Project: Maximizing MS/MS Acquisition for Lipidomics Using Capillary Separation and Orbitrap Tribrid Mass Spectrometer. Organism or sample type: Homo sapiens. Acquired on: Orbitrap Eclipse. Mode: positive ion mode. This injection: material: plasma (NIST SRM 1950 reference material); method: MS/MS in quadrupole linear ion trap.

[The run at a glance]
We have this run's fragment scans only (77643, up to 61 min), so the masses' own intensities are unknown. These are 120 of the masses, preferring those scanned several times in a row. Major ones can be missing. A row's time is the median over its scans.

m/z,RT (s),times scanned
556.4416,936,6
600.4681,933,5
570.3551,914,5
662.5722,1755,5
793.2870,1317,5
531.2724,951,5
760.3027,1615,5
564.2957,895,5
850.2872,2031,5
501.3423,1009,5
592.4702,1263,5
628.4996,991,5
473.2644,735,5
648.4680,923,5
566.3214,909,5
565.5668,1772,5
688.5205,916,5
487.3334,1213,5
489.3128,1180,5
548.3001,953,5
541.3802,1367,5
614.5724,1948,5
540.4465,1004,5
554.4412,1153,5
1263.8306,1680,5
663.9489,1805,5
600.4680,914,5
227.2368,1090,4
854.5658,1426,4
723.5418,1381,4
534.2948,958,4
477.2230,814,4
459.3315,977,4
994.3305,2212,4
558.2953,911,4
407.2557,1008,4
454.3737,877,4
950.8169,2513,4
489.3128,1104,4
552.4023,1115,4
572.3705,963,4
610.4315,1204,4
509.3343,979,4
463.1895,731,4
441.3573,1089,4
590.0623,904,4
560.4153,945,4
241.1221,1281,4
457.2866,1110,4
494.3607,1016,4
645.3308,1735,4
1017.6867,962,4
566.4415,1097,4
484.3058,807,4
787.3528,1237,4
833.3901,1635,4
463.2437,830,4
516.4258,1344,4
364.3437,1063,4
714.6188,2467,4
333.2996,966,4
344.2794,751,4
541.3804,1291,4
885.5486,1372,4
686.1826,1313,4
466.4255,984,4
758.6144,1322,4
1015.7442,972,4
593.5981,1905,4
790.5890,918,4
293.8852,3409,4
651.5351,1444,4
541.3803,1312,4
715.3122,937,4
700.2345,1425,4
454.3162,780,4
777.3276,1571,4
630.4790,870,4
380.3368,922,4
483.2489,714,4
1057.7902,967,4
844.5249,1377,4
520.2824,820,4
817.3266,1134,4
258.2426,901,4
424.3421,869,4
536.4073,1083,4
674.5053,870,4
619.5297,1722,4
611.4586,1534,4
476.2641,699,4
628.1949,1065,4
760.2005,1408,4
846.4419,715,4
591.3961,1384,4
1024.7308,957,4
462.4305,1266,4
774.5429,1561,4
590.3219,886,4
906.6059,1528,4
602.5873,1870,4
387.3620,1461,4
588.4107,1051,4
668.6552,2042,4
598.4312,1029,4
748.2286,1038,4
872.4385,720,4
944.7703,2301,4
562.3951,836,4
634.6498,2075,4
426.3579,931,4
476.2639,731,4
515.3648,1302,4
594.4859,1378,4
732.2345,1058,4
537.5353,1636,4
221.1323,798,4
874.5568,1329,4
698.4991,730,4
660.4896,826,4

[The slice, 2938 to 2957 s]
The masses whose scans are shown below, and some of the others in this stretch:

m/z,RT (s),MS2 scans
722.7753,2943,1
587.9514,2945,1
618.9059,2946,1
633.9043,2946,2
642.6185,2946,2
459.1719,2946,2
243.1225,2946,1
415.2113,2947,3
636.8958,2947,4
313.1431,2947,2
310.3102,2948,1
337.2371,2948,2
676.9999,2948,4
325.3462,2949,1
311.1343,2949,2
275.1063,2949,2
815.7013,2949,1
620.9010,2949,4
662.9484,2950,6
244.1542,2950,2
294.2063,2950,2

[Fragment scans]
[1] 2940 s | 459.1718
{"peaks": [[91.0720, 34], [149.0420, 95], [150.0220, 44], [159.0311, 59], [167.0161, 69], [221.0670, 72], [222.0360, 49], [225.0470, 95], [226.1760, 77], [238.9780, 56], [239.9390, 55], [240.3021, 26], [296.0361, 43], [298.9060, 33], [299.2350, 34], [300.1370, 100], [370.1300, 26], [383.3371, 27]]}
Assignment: No confident formula. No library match.

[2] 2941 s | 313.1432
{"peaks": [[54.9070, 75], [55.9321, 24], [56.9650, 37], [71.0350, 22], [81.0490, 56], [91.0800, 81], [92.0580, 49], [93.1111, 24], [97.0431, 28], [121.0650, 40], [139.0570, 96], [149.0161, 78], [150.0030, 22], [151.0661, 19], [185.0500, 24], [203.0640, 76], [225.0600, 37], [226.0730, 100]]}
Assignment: No confident formula. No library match.

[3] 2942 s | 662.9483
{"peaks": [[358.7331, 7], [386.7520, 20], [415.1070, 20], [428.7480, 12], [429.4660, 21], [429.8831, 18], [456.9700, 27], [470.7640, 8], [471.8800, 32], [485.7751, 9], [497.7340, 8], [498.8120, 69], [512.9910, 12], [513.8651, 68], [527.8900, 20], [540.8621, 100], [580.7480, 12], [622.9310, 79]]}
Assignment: Reads as inorganic or metal-containing ion. Estimated probability 0.65.

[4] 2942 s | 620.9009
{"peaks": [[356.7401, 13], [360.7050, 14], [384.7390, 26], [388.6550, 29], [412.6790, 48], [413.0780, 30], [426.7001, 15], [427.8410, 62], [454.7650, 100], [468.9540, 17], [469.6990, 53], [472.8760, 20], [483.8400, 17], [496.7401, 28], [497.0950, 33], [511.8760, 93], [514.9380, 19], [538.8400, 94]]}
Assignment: Reads as inorganic or metal-containing ion. Estimated probability 0.65.

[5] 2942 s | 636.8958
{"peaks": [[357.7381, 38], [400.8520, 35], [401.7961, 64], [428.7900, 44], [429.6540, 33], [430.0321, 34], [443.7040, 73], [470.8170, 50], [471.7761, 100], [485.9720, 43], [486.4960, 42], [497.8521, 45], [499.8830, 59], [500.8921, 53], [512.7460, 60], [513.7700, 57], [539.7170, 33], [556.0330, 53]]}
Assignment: Reads as inorganic or metal-containing ion. Estimated probability 0.65.

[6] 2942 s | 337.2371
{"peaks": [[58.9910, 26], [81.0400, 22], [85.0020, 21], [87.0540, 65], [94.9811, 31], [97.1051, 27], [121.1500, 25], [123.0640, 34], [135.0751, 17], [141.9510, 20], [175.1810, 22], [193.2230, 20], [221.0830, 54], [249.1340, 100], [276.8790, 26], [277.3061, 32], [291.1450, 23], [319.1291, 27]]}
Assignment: Ion formula probably C20H33O4+. Some main peaks are unassigned, so the spectrum may be mixed.

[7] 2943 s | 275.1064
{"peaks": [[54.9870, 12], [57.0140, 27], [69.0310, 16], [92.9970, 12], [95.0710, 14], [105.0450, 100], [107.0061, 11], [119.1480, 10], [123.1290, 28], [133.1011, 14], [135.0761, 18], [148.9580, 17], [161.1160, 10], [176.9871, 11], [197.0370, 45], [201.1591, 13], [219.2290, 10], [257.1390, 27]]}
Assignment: No confident formula. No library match.

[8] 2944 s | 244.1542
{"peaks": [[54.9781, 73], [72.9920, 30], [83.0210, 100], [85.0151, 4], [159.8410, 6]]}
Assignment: Ion formula probably C12H22NO4+.

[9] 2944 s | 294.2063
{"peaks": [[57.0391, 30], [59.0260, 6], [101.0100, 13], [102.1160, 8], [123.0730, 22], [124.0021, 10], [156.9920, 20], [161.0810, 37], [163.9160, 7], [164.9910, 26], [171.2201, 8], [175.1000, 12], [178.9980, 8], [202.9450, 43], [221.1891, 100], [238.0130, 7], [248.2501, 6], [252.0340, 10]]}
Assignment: Composition C17H28NO3+; not identified further. Some main peaks are unassigned, so the spectrum may be mixed.

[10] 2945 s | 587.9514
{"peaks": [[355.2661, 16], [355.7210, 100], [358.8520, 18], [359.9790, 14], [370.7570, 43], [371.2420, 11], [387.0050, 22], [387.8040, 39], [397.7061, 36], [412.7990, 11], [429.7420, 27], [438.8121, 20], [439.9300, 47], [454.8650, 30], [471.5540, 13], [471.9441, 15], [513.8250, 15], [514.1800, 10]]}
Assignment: Reads as inorganic or metal-containing ion. Estimated probability 0.65.

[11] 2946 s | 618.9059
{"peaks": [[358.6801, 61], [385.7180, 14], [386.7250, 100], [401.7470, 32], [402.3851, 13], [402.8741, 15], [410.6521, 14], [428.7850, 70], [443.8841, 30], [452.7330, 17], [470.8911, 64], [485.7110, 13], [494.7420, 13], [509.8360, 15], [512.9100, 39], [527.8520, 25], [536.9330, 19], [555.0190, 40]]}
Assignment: Reads as inorganic or metal-containing ion. Estimated probability 0.65.

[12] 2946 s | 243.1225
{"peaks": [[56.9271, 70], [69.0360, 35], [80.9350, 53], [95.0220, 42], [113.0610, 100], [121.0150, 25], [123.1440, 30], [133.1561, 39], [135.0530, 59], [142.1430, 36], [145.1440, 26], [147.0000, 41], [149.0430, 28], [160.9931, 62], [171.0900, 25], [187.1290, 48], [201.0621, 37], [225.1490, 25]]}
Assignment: Ion formula probably C12H19O5+. Another ion of the same compound would help confirm this.

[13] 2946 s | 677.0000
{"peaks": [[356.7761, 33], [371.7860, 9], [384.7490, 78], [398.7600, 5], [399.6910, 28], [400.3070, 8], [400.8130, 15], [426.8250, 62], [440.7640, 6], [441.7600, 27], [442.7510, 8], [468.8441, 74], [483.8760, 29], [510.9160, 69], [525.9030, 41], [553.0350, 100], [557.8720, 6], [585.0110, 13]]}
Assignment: Reads as inorganic or metal-containing ion. Estimated probability 0.65.

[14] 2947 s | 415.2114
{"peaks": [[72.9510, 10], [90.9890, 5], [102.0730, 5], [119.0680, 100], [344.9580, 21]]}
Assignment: Ion formula probably C24H31O6+. This scan alone may not settle the call. Some main peaks are unassigned, so the spectrum may be mixed.

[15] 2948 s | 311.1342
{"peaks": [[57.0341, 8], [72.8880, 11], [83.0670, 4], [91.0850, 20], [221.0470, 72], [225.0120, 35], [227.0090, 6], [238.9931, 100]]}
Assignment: Reads as siloxane background ion. This scan alone may not settle the call. Estimated probability 0.93.

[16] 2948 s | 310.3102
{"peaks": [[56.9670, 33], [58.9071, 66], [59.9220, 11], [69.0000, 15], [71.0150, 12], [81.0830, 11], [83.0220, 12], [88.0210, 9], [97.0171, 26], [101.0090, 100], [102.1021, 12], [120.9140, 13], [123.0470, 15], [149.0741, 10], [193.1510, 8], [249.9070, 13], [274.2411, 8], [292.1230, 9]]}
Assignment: Ion formula probably C20H40NO+. Some main peaks are unassigned, so the spectrum may be mixed.

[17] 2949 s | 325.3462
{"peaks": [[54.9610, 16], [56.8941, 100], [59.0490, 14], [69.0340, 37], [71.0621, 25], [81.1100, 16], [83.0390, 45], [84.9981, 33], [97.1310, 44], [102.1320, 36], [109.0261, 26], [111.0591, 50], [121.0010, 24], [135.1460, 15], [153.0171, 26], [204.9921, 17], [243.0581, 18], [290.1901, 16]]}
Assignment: No confident formula. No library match.

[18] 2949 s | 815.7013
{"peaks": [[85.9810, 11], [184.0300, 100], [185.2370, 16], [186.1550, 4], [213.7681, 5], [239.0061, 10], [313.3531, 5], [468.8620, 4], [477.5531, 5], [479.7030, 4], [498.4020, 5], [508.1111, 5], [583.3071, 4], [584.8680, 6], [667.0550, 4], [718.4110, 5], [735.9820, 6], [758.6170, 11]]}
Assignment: Tentatively the lipid SM 42:1;O2 (C47H95N2O6P, [M+H]+). Estimated probability 0.54.

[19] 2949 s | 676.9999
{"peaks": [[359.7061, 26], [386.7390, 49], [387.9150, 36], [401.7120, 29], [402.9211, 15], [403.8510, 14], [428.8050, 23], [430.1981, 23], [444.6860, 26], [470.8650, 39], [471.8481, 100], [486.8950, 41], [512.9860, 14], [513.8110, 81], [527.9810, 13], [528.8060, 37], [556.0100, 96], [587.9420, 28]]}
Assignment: Reads as inorganic or metal-containing ion. Estimated probability 0.65.

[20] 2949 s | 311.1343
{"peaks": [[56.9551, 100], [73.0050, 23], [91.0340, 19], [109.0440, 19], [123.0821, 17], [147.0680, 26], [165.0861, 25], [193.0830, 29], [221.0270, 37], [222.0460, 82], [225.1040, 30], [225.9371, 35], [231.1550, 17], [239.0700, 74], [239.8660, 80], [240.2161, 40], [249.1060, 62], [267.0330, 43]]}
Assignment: Reads as siloxane background ion. This scan alone may not settle the call. Estimated probability 0.93.

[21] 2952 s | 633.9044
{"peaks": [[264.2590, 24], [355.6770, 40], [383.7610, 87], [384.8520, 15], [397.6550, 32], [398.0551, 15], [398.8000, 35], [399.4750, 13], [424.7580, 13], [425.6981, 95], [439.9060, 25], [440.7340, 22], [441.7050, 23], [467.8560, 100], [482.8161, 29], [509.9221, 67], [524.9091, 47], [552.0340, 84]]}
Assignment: Reads as inorganic or metal-containing ion. Estimated probability 0.65.

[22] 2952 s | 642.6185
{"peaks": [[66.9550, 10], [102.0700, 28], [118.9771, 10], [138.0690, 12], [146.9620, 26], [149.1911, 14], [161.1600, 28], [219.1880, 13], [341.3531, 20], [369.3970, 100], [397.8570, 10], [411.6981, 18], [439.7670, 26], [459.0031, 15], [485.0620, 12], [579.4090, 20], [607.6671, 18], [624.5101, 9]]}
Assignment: Ion formula probably C43H80NO2+. Some main peaks are unassigned, so the spectrum may be mixed.

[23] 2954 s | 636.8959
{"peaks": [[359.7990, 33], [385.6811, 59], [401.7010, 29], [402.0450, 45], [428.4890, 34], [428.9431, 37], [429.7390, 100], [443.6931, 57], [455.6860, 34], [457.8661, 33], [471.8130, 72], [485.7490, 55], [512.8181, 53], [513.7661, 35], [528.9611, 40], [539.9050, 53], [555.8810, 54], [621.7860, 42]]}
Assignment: Reads as inorganic or metal-containing ion. Estimated probability 0.65.

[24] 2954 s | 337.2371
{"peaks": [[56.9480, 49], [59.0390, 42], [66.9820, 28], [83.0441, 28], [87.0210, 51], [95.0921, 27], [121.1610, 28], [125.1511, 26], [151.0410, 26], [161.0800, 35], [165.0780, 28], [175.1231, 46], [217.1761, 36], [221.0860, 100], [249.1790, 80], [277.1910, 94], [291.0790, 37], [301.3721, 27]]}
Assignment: Ion formula probably C20H33O4+. Some main peaks are unassigned, so the spectrum may be mixed.

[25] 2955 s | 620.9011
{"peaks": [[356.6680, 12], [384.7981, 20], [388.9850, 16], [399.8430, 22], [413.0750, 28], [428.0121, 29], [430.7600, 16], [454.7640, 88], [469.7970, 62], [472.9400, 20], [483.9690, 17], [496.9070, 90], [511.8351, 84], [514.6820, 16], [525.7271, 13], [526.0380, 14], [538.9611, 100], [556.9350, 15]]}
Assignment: Reads as inorganic or metal-containing ion. Estimated probability 0.65.

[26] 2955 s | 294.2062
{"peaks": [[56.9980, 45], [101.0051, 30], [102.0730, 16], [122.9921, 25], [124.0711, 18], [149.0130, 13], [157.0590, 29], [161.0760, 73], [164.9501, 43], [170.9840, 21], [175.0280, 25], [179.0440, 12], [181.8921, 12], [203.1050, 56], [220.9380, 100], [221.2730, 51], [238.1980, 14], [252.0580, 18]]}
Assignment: Ion formula probably C17H28NO3+. Some main peaks are unassigned, so the spectrum may be mixed.

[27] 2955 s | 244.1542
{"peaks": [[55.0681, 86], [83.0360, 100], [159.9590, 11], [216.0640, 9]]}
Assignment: Ion formula probably C12H22NO4+. Estimated probability 0.85.

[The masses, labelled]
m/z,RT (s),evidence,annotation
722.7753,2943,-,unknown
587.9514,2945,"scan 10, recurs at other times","probably an inorganic or metal-containing ion (perhaps background, or a peak's tail)"
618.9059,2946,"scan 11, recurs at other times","probably an inorganic or metal-containing ion (perhaps background, or a peak's tail)"
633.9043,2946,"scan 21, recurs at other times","probably an inorganic or metal-containing ion (perhaps background, or a peak's tail)"
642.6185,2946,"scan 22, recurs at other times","tentatively C43H80NO2+ (the spectrum may be mixed) (perhaps background, or a peak's tail)"
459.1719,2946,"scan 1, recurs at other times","unknown (perhaps background, or a peak's tail)"
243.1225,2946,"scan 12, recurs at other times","tentatively C12H19O5+ (perhaps background, or a peak's tail)"
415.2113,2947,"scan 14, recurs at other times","tentatively C24H31O6+ (the spectrum may be mixed) (perhaps background, or a peak's tail)"
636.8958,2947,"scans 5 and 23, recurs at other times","probably an inorganic or metal-containing ion (perhaps background, or a peak's tail)"
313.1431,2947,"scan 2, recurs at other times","unknown (perhaps background, or a peak's tail)"
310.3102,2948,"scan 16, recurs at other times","tentatively C20H40NO+ (the spectrum may be mixed) (perhaps background, or a peak's tail)"
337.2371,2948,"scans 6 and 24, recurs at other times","tentatively C20H33O4+ (the spectrum may be mixed) (perhaps background, or a peak's tail)"
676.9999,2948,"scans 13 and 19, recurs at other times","probably an inorganic or metal-containing ion (perhaps background, or a peak's tail)"
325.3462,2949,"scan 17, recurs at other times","unknown (perhaps background, or a peak's tail)"
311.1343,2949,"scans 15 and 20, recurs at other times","probably a siloxane background ion (perhaps background, or a peak's tail)"
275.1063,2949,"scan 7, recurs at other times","unknown (perhaps background, or a peak's tail)"
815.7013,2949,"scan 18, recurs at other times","tentatively SM 42:1;O2, C47H95N2O6P [M+H]+ (perhaps background, or a peak's tail)"
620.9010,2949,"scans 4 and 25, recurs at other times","probably an inorganic or metal-containing ion (perhaps background, or a peak's tail)"
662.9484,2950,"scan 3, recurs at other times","probably an inorganic or metal-containing ion (perhaps background, or a peak's tail)"
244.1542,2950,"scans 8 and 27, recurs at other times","tentatively C12H22NO4+ (perhaps background, or a peak's tail)"
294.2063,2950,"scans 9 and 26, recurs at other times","probably C17H28NO3+ (the spectrum may be mixed) (perhaps background, or a peak's tail)"